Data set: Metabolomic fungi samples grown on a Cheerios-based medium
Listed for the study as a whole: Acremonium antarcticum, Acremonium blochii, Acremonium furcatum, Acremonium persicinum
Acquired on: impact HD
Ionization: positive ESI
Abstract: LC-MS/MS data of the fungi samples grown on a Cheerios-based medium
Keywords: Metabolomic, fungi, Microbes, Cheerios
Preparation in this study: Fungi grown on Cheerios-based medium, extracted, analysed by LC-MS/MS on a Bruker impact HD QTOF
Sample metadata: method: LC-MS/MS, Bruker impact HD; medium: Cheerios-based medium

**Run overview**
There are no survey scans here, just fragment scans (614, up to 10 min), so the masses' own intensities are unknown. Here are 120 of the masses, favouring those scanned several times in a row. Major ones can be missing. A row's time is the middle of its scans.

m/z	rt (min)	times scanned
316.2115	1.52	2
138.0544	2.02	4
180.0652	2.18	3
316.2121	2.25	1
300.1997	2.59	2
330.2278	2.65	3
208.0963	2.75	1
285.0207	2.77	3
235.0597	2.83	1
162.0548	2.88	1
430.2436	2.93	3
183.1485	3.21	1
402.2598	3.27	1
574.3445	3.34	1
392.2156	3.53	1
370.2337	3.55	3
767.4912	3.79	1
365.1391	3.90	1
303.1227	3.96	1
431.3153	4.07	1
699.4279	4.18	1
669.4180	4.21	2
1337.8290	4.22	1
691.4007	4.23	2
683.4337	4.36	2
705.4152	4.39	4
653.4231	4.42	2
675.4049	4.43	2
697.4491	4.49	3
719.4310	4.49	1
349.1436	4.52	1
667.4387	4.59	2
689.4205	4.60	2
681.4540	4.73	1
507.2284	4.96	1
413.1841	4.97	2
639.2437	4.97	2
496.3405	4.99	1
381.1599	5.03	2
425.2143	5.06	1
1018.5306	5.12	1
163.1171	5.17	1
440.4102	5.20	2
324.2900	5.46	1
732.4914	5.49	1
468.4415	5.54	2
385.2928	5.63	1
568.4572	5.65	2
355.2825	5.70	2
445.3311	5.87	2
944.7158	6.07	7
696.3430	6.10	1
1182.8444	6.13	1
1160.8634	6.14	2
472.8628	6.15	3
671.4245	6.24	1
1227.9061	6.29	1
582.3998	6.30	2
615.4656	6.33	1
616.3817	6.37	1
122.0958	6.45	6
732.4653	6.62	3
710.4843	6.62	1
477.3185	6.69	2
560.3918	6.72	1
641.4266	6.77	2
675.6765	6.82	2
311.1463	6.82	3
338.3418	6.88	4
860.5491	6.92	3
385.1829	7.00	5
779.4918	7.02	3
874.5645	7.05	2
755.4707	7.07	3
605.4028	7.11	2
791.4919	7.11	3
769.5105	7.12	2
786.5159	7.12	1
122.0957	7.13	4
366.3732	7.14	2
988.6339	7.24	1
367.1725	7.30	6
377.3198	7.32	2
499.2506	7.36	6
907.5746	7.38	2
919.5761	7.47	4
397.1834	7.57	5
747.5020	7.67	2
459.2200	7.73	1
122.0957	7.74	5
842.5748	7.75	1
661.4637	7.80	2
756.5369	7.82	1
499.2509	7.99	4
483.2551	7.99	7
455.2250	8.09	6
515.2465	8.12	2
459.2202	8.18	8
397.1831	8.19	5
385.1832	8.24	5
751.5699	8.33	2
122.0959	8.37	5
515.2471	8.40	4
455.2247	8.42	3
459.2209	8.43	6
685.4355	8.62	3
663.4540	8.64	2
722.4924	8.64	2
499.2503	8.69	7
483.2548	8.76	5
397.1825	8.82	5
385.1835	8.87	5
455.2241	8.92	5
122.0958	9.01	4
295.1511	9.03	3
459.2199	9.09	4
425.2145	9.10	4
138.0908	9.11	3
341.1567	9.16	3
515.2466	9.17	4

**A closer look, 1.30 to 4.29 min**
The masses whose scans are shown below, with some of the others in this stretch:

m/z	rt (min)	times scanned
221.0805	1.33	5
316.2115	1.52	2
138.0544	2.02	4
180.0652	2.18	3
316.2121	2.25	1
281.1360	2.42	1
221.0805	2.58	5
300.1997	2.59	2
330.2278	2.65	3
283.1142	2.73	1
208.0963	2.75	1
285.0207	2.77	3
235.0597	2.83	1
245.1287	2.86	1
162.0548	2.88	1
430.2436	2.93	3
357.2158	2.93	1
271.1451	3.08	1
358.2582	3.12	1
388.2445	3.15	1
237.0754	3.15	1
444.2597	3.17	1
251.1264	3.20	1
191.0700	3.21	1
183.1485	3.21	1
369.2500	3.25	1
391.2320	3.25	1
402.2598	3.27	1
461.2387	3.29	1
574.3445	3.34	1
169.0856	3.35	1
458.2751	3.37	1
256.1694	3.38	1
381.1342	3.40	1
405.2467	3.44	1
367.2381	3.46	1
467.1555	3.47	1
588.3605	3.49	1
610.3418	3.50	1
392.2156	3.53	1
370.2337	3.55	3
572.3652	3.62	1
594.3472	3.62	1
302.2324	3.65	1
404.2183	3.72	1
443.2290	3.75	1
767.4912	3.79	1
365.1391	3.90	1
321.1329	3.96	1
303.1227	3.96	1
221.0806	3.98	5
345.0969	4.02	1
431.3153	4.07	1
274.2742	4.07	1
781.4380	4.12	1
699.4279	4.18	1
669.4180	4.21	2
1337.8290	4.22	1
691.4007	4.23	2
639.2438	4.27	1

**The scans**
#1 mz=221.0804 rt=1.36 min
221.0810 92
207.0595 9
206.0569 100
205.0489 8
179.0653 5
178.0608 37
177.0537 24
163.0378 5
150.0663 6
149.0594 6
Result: Likely Eugenitin, COc1cc2oc(C)cc(=O)c2c(O)c1C or a close isomer (C12H12O4, [M+H]+). Class: Benzopyrans.
Peak assignments:
m/z 221.0810 C12H13O4+ (precursor)
m/z 206.0569 C11H10O4+•
m/z 205.0489 C11H9O4+ (CH4 lost)
m/z 178.0608 C10H10O3+•
m/z 177.0537 C10H9O3+ (C2H4O lost)
m/z 163.0378 C9H7O3+ (C3H6O lost)
m/z 149.0594 C9H9O2+ (C3H4O2 lost)
Candidates for C12H12O4 [M+H]+, with the chance of each:
31% Eugenitin, COc1cc2oc(C)cc(=O)c2c(O)c1C
6% 2,6-dimethyl-5-methoxyl-7-hydroxylchromone, COc1c(C)c(O)cc2oc(C)cc(=O)c12
4% Isoeugenitin, COc1cc(O)c2c(=O)cc(C)oc2c1C
59% not listed

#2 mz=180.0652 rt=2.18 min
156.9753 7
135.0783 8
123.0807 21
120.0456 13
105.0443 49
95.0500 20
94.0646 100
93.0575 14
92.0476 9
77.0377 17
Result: Ion C9H10NO3+, likely [M+H]+ of C9H9NO3; structure open. This scan alone may not settle the call.
Peak assignments:
m/z 94.0646 C6H8N+ (C3H2O3 lost)
m/z 93.0575 C6H7N+•
m/z 77.0377 C6H5+ (C3H5NO3 lost)
Candidates for C9H9NO3 [M+H]+, with the chance of each:
15% 4-Acetamidobenzoic acid, CC(=O)Nc1ccc(C(=O)O)cc1
85% not listed

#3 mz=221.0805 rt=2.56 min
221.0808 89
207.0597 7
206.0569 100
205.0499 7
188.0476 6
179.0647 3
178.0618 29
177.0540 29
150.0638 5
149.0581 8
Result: Likely Eugenitin, COc1cc2oc(C)cc(=O)c2c(O)c1C or a close isomer (C12H12O4, [M+H]+). Class: Benzopyrans.
Peak assignments:
m/z 221.0808 C12H13O4+ (precursor)
m/z 206.0569 C11H10O4+•
m/z 178.0618 C10H10O3+•
m/z 177.0540 C10H9O3+ (C2H4O lost)
Candidates for C12H12O4 [M+H]+, with the chance of each:
31% Eugenitin, COc1cc2oc(C)cc(=O)c2c(O)c1C
6% 2,6-dimethyl-5-methoxyl-7-hydroxylchromone, COc1c(C)c(O)cc2oc(C)cc(=O)c12
4% Isoeugenitin, COc1cc(O)c2c(=O)cc(C)oc2c1C
59% not listed

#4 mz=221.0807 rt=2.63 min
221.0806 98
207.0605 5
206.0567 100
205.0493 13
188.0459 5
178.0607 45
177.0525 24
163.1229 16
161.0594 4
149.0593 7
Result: Ion C12H13O4+, likely [M+H]+ of C12H12O4; structure open. Class: Benzopyrans. This scan alone may not settle the call.
Peak assignments:
m/z 221.0806 C12H13O4+ (precursor)
m/z 206.0567 C11H10O4+•
m/z 205.0493 C11H9O4+ (CH4 lost)
m/z 161.0594 C10H9O2+ (C2H4O2 lost)
m/z 149.0593 C9H9O2+ (C3H4O2 lost)
Candidates for C12H12O4 [M+H]+, with the chance of each:
20% Eugenitin, COc1cc2oc(C)cc(=O)c2c(O)c1C
4% Isoeugenitin, COc1cc(O)c2c(=O)cc(C)oc2c1C
3% 7-hydroxy-5-methoxy-2,3-dimethylchromone, COc1cc(O)cc2oc(C)c(C)c(=O)c12
73% not listed

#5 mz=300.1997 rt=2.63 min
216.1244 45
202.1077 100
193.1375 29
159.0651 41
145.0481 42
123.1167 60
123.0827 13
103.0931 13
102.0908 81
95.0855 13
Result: Probably not a sample metabolite as such: magnesium adduct ion, MgC12H31NO4Na+.

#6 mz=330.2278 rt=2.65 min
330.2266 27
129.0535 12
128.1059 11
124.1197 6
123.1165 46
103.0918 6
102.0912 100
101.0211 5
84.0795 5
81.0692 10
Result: Ion C17H32NO5+, likely [M+H]+ of C17H31NO5; structure open. Class: Fatty Acyls.
Peak assignments:
m/z 330.2266 C17H32NO5+ (precursor)
m/z 129.0535 C6H9O3+
m/z 128.1059 C7H14NO+
m/z 123.1165 C9H15+
m/z 102.0912 C5H12NO+
m/z 84.0795 C5H10N+
m/z 81.0692 C6H9+
Candidates for C17H31NO5 [M+H]+, with the chance of each:
20% CCOC(=O)CCC(=O)OC1CC(C)(C)N(CCO)C(C)(C)C1 (in silico)
3% CCOC(=O)CCC(=O)OC(C)N1C(C)(C)CC(O)CC1(C)C
77% not listed

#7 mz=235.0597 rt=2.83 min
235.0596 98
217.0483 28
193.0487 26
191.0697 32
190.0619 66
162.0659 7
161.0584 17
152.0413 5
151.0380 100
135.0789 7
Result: Ion C12H11O5+, likely [M+H]+ of C12H10O5; structure open.
Peak assignments:
m/z 235.0596 C12H11O5+ (precursor)
m/z 217.0483 C12H9O4+ (H2O lost)
m/z 193.0487 C10H9O4+ (C2H2O lost)
m/z 191.0697 C11H11O3+ (CO2 lost)
m/z 190.0619 C11H10O3+•
m/z 161.0584 C10H9O2+ (C2H2O3 lost)
m/z 151.0380 C8H7O3+ (C4H4O2 lost)
Candidates for C12H10O5 [M+H]+, with the chance of each:
9% Cc1cc(O)cc2oc(CC(=O)O)cc(=O)c12 (in silico)
5% 2-(5-hydroxy-7-methyl-2-oxochromen-4-yl)acetic acid, Cc1cc(O)c2c(CC(=O)O)cc(=O)oc2c1
3% COc1ccc2c(CC(=O)O)cc(=O)oc2c1
83% not listed

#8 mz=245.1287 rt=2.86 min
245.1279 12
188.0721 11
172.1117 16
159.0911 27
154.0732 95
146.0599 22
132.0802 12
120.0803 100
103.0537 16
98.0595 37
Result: Composition C14H17N2O2+; not identified further. Class: Carboxylic acids and derivatives.
Peak assignments:
m/z 245.1279 C14H17N2O2+ (precursor)
m/z 172.1117 C12H14N+ (C2H3NO2 lost)
m/z 159.0911 C10H11N2+ (C4H6O2 lost)
m/z 154.0732 C7H10N2O2+•
m/z 146.0599 C9H8NO+ (C5H9NO lost)
m/z 132.0802 C9H10N+ (C5H7NO2 lost)
m/z 120.0803 C8H10N+ (C6H7NO2 lost)
m/z 103.0537 C8H7+ (C6H10N2O2 lost)
m/z 98.0595 C5H8NO+ (C9H9NO lost)

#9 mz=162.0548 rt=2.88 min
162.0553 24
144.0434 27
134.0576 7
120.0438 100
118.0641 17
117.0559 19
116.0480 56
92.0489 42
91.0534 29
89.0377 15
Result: Composition C9H8NO2+; not identified further.
Peak assignments:
m/z 162.0553 C9H8NO2+ (precursor)
m/z 144.0434 C9H6NO+ (H2O lost)
m/z 120.0438 C7H6NO+ (C2H2O lost)
m/z 118.0641 C8H8N+ (CO2 lost)
m/z 92.0489 C6H6N+ (C3H2O2 lost)
m/z 91.0534 C7H7+ (C2HNO2 lost)
m/z 89.0377 C7H5+ (C2H3NO2 lost)
Candidates, with the chance of each:
8% Cc1nc2ccccc2c(=O)o1 as [M+H]+
6% N-Acetylanthranilic acid, CC(=O)Nc1ccccc1C(=O)O as [M+H-H2O]+
86% not listed

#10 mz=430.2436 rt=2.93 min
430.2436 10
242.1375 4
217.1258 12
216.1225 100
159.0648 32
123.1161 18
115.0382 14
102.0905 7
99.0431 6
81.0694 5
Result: [M+H]+ of C21H35NO8, probably COC(=O)CCC(=O)OCCN1C(C)(C)CC(OC(=O)CCC(=O)OC)CC1(C)C. Class: Carboxylic acids and derivatives.
Peak assignments:
m/z 430.2436 C21H36NO8+ (precursor)
m/z 242.1375 C12H20NO4+ (C9H16O4 lost)
m/z 216.1225 C10H18NO4+
m/z 159.0648 C7H11O4+
m/z 123.1161 C9H15+
m/z 115.0382 C5H7O3+
m/z 102.0905 C5H12NO+
m/z 99.0431 C5H7O2+
m/z 81.0694 C6H9+
Candidates for C21H35NO8 [M+H]+, with the chance of each:
78% COC(=O)CCC(=O)OCCN1C(C)(C)CC(OC(=O)CCC(=O)OC)CC1(C)C
22% not listed

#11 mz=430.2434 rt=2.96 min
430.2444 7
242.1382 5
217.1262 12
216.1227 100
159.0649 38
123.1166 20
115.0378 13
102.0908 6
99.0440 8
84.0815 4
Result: [M+H]+ of C21H35NO8, probably COC(=O)CCC(=O)OCCN1C(C)(C)CC(OC(=O)CCC(=O)OC)CC1(C)C. Class: Carboxylic acids and derivatives.
Peak assignments:
m/z 430.2444 C21H36NO8+ (precursor)
m/z 242.1382 C12H20NO4+ (C9H16O4 lost)
m/z 216.1227 C10H18NO4+
m/z 159.0649 C7H11O4+
m/z 123.1166 C9H15+
m/z 115.0378 C5H7O3+
m/z 102.0908 C5H12NO+
m/z 99.0440 C5H7O2+
Candidates for C21H35NO8 [M+H]+, with the chance of each:
78% COC(=O)CCC(=O)OCCN1C(C)(C)CC(OC(=O)CCC(=O)OC)CC1(C)C
22% not listed

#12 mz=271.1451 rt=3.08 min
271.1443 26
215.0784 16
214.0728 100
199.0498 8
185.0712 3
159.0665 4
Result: [M+H]+, C16H18N2O2, c1(=O)c2c(n(C)c3ccccc13)C(C(C)CC)NC2=O, Quinolactacin A [level 2]. Compound class: Organoheterocyclic compounds > Quinolines and derivatives.
Peak assignments:
m/z 271.1443 C16H19N2O2+ (precursor)
m/z 214.0728 C12H10N2O2+•
m/z 199.0498 C11H7N2O2+ (C5H12 lost)
m/z 185.0712 C11H9N2O+ (C5H10O lost)

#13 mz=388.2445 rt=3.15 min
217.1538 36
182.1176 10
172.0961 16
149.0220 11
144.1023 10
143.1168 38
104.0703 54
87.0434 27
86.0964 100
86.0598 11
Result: Tentative composition C18H34N3O6+.
Peak assignments:
m/z 217.1538 C10H21N2O3+ (C8H13NO3 lost)
m/z 182.1176 C10H16NO2+
m/z 172.0961 C8H14NO3+
m/z 149.0220 C8H5O3+
m/z 144.1023 C7H14NO2+
m/z 143.1168 C7H15N2O+
m/z 104.0703 C4H10NO2+
m/z 87.0434 C4H7O2+
m/z 86.0964 C5H12N+
m/z 86.0598 C4H8NO+
Candidates for C18H33N3O6 [M+H]+, with the chance of each:
10% CC(C)CC(NC(=O)C(CO)NC(=O)C(C)(C)C)C(=O)NCCCC(=O)O
3% CC(CCC(=O)NO)CCC(=O)NC(C(=O)NCCCC(=O)O)C(C)(C)C
87% not listed

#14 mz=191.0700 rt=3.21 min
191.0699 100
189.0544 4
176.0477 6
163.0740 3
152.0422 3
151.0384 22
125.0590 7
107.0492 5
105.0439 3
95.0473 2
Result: Composition C11H11O3+; not identified further. Class: Benzopyrans. Possibly formed in the source.
Peak assignments:
m/z 191.0699 C11H11O3+ (precursor)
m/z 163.0740 C10H11O2+ (CO lost)
m/z 151.0384 C8H7O3+ (C3H4 lost)
m/z 125.0590 C7H9O2+ (C4H2O lost)
m/z 107.0492 C7H7O+ (C4H4O2 lost)

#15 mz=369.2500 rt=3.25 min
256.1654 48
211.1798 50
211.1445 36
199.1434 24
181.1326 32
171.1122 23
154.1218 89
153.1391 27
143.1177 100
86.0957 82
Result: Ion C18H33N4O4+, likely [M+H]+ of C18H32N4O4; structure open.
Peak assignments:
m/z 256.1654 C12H22N3O3+ (C6H11NO lost)
m/z 211.1798 C12H23N2O+ (C6H10N2O3 lost)
m/z 199.1434 C10H19N2O2+ (C8H14N2O2 lost)
m/z 181.1326 C10H17N2O+ (C8H16N2O3 lost)
m/z 171.1122 C8H15N2O2+ (C10H18N2O2 lost)
m/z 154.1218 C9H16NO+
m/z 153.1391 C9H17N2+
m/z 143.1177 C7H15N2O+
m/z 86.0957 C5H12N+
Candidates for C18H32N4O4 [M+H]+, with the chance of each:
14% CC(C)CC1NC(=O)CCCNC(=O)C(CC(C)C)NC(=O)CNC1=O (in silico)
86% not listed

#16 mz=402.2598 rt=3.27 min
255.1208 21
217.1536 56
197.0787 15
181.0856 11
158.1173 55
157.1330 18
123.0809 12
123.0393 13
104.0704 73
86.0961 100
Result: Ion C19H36N3O6+, likely [M+H]+ of C19H35N3O6; structure open.
Peak assignments:
m/z 217.1536 C10H21N2O3+ (C9H15NO3 lost)
m/z 197.0787 C8H11N3O3+•
m/z 181.0856 C10H13O3+
m/z 158.1173 C8H16NO2+
m/z 157.1330 C8H17N2O+
m/z 104.0704 C4H10NO2+
m/z 86.0961 C5H12N+

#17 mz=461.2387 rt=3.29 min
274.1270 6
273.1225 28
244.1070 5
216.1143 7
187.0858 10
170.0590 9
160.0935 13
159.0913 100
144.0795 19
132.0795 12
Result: Small ions: 159.0913 C10H11N2+, 144.0795 C10H10N+. Commonly read as 159.0913 (tryptophan immonium), though other structures fit.

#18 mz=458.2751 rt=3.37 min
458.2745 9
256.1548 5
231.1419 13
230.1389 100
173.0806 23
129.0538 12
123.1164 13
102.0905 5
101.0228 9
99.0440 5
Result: Ion C23H40NO8+, likely [M+H]+ of C23H39NO8; structure open. Class: Carboxylic acids and derivatives.
Peak assignments:
m/z 458.2745 C23H40NO8+ (precursor)
m/z 230.1389 C11H20NO4+
m/z 173.0806 C8H13O4+
m/z 129.0538 C6H9O3+
m/z 123.1164 C9H15+
m/z 102.0905 C5H12NO+
m/z 101.0228 C4H5O3+
m/z 99.0440 C5H7O2+
Candidates for C23H39NO8 [M+H]+, with the chance of each:
22% CCOC(=O)CCC(=O)OCCN1C(C)(C)CC(OC(=O)CCC(=O)OCC)CC1(C)C (in silico)
78% not listed

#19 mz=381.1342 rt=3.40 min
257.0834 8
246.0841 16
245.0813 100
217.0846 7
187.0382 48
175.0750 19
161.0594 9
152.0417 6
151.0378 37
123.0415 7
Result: Tentative composition C22H21O6+. This ion alone may not settle the call.

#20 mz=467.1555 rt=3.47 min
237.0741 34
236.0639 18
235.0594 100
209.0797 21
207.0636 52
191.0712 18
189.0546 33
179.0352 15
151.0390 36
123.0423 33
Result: Tentative composition C22H27O11+.
Peak assignments:
m/z 237.0741 C12H13O5+
m/z 235.0594 C12H11O5+
m/z 207.0636 C11H11O4+
m/z 189.0546 C11H9O3+
m/z 151.0390 C8H7O3+

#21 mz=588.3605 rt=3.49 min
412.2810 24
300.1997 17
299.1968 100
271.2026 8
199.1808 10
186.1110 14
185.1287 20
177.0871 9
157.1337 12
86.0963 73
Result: Tentative composition C27H50N5O9+.
Peak assignments:
m/z 299.1968 C15H27N2O4+
m/z 199.1808 C11H23N2O+
m/z 186.1110 C9H16NO3+
m/z 185.1287 C9H17N2O2+
m/z 177.0871 C6H13N2O4+
m/z 157.1337 C8H17N2O+
m/z 86.0963 C5H12N+

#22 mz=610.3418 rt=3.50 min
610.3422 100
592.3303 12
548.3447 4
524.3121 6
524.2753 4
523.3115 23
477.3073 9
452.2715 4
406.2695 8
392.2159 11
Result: Neutral losses: H2O to 592.3303.

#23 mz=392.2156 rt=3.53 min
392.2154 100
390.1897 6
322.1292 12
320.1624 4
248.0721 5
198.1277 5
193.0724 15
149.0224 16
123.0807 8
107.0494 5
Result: Ion C18H31N3NaO5+, likely [M+Na]+ of C18H31N3O5; structure open. This ion alone may not settle the call.
Peak assignments:
m/z 392.2154 C18H31N3NaO5+ (precursor)
m/z 198.1277 C14H16N+
m/z 149.0224 C8H5O3+
m/z 107.0494 C7H7O+

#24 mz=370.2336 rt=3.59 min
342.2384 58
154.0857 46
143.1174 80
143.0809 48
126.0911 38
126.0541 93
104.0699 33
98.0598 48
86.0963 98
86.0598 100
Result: Comes out with scan 23, and together they fit one molecule, C18H31N3O5, as [M+Na]+ there and [M+H]+ here. So this ion is probably C18H32N3O5+.
Peak assignments:
m/z 342.2384 C17H32N3O4+ (CO lost)
m/z 154.0857 C8H12NO2+
m/z 143.1174 C7H15N2O+
m/z 143.0809 C6H11N2O2+
m/z 126.0911 C7H12NO+
m/z 126.0541 C6H8NO2+
m/z 104.0699 C4H10NO2+
m/z 98.0598 C5H8NO+
m/z 86.0963 C5H12N+
m/z 86.0598 C4H8NO+

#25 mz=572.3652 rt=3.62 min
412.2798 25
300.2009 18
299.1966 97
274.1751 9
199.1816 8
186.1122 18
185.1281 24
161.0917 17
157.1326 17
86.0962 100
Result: Ion C27H50N5O8+, likely [M+H]+ of C27H49N5O8; structure open. Class: Carboxylic acids and derivatives.
Peak assignments:
m/z 412.2798 C21H38N3O5+ (C6H12N2O3 lost)
m/z 299.1966 C15H27N2O4+
m/z 274.1751 C12H24N3O4+
m/z 186.1122 C9H16NO3+
m/z 185.1281 C9H17N2O2+
m/z 161.0917 C6H13N2O3+
m/z 157.1326 C8H17N2O+
m/z 86.0962 C5H12N+

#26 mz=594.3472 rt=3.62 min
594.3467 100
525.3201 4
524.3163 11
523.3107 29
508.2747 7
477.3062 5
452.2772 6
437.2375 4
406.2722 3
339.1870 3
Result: Elutes with scan 25, and together they fit one molecule, C27H49N5O8, as [M+H]+ there and [M+Na]+ here. That would make the ion C27H49N5NaO8+.
Peak assignments:
m/z 594.3467 C27H49N5NaO8+ (precursor)
m/z 477.3062 C25H41N4O5+

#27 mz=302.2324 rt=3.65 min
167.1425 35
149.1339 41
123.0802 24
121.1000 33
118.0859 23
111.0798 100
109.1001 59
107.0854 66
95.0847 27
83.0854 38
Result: Composition C16H32NO4+; not identified further.
Peak assignments:
m/z 167.1425 C11H19O+ (C5H13NO3 lost)
m/z 121.1000 C9H13+
m/z 118.0859 C5H12NO2+ (C11H20O2 lost)
m/z 111.0798 C7H11O+ (C9H21NO3 lost)
m/z 109.1001 C8H13+ (C8H19NO4 lost)
m/z 107.0854 C8H11+
m/z 95.0847 C7H11+
m/z 83.0854 C6H11+

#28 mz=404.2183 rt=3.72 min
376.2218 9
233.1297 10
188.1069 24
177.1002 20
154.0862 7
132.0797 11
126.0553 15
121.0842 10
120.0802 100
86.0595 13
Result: C21H30N3O5+ fits the precursor's mass; [M+CH3CN+H]+ of C19H26N2O5. Structure not assigned.
Peak assignments:
m/z 376.2218 C20H30N3O4+ (CO lost)
m/z 188.1069 C12H14NO+
m/z 154.0862 C8H12NO2+
m/z 132.0797 C9H10N+
m/z 126.0553 C6H8NO2+
m/z 120.0802 C8H10N+
m/z 86.0595 C4H8NO+

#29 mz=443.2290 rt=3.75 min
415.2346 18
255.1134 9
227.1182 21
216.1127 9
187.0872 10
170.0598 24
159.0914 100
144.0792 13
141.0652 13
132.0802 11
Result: Tentative composition C23H31N4O5+.
Peak assignments:
m/z 415.2346 C22H31N4O4+ (CO lost)
m/z 227.1182 C14H15N2O+
m/z 216.1127 C12H14N3O+
m/z 170.0598 C11H8NO+
m/z 159.0914 C10H11N2+
m/z 141.0652 C6H9N2O2+
m/z 132.0802 C9H10N+

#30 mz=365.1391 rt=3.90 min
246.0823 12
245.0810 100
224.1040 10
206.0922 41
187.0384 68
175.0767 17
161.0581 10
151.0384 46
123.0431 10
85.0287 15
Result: Tentative composition C22H21O5+.
Peak assignments:
m/z 245.0810 C14H13O4+ (C8H8O lost)
m/z 224.1040 C12H16O4+•
m/z 206.0922 C12H14O3+•
m/z 187.0384 C11H7O3+ (C11H14O2 lost)
m/z 151.0384 C8H7O3+
m/z 85.0287 C4H5O2+

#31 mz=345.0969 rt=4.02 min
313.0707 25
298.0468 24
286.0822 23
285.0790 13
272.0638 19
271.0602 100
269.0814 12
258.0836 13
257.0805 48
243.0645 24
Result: [M+H]+ of C18H16O7. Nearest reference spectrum Trypacidin, COC(=O)C1=CC(=O)C=C(OC)C12Oc1cc(C)cc(OC)c1C2=O; the fit is partial, so an isomer is as likely. Belongs to Benzofurans.
Peak assignments:
m/z 313.0707 C17H13O6+ (CH4O lost)
m/z 298.0468 C16H10O6+•
m/z 286.0822 C16H14O5+•
m/z 271.0602 C15H11O5+ (C3H6O2 lost)
m/z 257.0805 C15H13O4+ (C3H4O3 lost)
m/z 243.0645 C14H11O4+ (C4H6O3 lost)

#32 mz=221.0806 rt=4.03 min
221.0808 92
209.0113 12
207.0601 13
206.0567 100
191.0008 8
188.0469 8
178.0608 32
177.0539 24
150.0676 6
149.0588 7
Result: Likely Eugenitin, COc1cc2oc(C)cc(=O)c2c(O)c1C or a close isomer (C12H12O4, [M+H]+). Class: Benzopyrans.
Peak assignments:
m/z 221.0808 C12H13O4+ (precursor)
m/z 206.0567 C11H10O4+•
m/z 177.0539 C10H9O3+ (C2H4O lost)
m/z 149.0588 C9H9O2+ (C3H4O2 lost)
Candidates for C12H12O4 [M+H]+, with the chance of each:
31% Eugenitin, COc1cc2oc(C)cc(=O)c2c(O)c1C
6% 2,6-dimethyl-5-methoxyl-7-hydroxylchromone, COc1c(C)c(O)cc2oc(C)cc(=O)c12
4% Isoeugenitin, COc1cc(O)c2c(=O)cc(C)oc2c1C
59% not listed

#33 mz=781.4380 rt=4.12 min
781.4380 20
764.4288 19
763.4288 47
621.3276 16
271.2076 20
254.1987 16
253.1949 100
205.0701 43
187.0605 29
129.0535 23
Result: Ion C41H65O14+, likely [M+H]+ of C41H64O14; structure open. Class: Steroids and steroid derivatives.
Peak assignments:
m/z 781.4380 C41H65O14+ (precursor)
m/z 764.4288 C41H64O13+•
m/z 621.3276 C33H49O11+ (C8H16O3 lost)
m/z 253.1949 C19H25+
m/z 205.0701 C8H13O6+
m/z 129.0535 C6H9O3+

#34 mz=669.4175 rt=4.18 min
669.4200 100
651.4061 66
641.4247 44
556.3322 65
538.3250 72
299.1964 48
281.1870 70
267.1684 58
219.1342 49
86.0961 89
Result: Neutral losses: H2O to 651.4061. Small ions: 86.0961 C5H12N+. Commonly read as 86.0961 (leucine or isoleucine immonium), though other structures fit.

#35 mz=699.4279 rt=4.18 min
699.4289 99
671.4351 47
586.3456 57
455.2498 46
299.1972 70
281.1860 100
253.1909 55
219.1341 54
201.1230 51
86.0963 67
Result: Small ions: 86.0963 C5H12N+. Commonly read as 86.0963 (leucine or isoleucine immonium), though other structures fit.

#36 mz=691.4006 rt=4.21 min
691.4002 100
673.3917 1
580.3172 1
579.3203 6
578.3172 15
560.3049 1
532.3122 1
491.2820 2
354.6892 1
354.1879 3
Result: Candidate ion formulas, none certain: C33H59N2O13+ 0.18.

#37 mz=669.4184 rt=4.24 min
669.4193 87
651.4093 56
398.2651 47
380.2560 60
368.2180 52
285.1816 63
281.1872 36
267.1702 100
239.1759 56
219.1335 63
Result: Not annotated.

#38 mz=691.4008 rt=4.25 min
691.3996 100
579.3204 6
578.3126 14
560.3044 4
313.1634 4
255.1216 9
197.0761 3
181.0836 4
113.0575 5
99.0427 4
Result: Tentative composition C38H59O11+. This scan alone may not settle the call.

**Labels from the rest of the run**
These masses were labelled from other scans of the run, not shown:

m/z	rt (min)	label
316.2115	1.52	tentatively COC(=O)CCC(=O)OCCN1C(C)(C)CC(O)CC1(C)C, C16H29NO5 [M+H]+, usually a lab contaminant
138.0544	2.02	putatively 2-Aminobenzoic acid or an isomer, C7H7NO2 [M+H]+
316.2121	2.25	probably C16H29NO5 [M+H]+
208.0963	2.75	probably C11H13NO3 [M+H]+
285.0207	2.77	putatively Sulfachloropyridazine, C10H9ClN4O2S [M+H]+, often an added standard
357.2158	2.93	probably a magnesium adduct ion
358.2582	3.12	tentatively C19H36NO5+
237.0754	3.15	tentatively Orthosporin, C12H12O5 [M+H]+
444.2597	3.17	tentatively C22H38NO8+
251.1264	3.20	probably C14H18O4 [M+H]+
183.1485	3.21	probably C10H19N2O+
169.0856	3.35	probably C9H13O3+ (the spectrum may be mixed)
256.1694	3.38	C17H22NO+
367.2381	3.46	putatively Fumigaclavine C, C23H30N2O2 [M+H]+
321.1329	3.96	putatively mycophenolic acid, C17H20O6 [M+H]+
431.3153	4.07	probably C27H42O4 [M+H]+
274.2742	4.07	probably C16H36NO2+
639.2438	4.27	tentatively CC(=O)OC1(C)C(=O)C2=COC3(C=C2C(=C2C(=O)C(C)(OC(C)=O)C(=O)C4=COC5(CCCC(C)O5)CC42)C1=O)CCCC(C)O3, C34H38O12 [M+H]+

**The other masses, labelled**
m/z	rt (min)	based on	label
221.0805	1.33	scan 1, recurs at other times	likely Eugenitin or an isomer, C12H12O4 [M+H]+ (perhaps background, or a peak's tail)
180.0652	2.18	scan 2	probably C9H9NO3 [M+H]+
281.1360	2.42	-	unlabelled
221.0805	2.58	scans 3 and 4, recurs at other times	likely Eugenitin or an isomer, C12H12O4 [M+H]+ (perhaps background, or a peak's tail)
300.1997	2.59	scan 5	probably a magnesium adduct ion
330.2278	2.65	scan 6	probably C17H31NO5 [M+H]+
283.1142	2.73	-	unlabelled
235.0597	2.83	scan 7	probably C12H10O5 [M+H]+
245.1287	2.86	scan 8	C14H17N2O2+
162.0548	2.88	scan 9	C9H8NO2+
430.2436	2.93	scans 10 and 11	likely COC(=O)CCC(=O)OCCN1C(C)(C)CC(OC(=O)CCC(=O)OC)CC1(C)C, C21H35NO8 [M+H]+, usually a lab contaminant
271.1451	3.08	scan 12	putatively Quinolactacin A, C16H18N2O2 [M+H]+
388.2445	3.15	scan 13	tentatively C18H34N3O6+
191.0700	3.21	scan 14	C11H11O3+
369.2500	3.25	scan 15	probably C18H32N4O4 [M+H]+
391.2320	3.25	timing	probably [M+Na]+ of the molecule that gives 369.2500 (C18H32N4O4)
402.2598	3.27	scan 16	probably C19H35N3O6 [M+H]+
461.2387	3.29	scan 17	unlabelled
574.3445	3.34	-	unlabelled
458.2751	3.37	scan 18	probably C23H39NO8 [M+H]+
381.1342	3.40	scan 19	tentatively C22H21O6+
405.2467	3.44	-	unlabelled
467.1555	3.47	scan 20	tentatively C22H27O11+
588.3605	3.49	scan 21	tentatively C27H50N5O9+
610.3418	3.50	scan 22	unlabelled
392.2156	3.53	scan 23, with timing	probably [M+Na]+ of the molecule that gives 370.2337 (C18H31N3O5)
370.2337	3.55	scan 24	probably C18H31N3O5 [M+H]+
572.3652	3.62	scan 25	probably C27H49N5O8 [M+H]+
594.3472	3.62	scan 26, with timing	probably [M+Na]+ of the molecule that gives 572.3652 (C27H49N5O8)
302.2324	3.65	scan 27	C16H32NO4+
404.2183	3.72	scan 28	probably C19H26N2O5 [M+CH3CN+H]+
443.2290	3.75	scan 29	tentatively C23H31N4O5+
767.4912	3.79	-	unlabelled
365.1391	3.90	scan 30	tentatively C22H21O5+
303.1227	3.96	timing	probably [M+H-H2O]+ of the molecule that gives 321.1329 (putatively mycophenolic acid)
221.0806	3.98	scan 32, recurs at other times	likely Eugenitin or an isomer, C12H12O4 [M+H]+ (perhaps background, or a peak's tail)
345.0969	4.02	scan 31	tentatively Trypacidin or an isomer, C18H16O7 [M+H]+
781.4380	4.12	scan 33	probably C41H64O14 [M+H]+
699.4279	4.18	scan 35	unlabelled
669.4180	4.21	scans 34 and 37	unlabelled
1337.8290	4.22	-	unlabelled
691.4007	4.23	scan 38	tentatively C38H59O11+

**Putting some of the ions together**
- At 3.25 min, 2 masses probably come from one molecule, C18H32N4O4: 369.2500 [M+H]+ and 391.2320 [M+Na]+.
- At 3.55 min, 2 masses probably come from one molecule, C18H31N3O5: 370.2337 [M+H]+ and 392.2156 [M+Na]+.
- At 3.62 min, 2 masses probably come from one molecule, C27H49N5O8: 572.3652 [M+H]+ and 594.3472 [M+Na]+.
- At 3.96 min, 2 masses probably come from one molecule, putatively mycophenolic acid (C17H20O6): 321.1329 [M+H]+ and 303.1227 [M+H-H2O]+.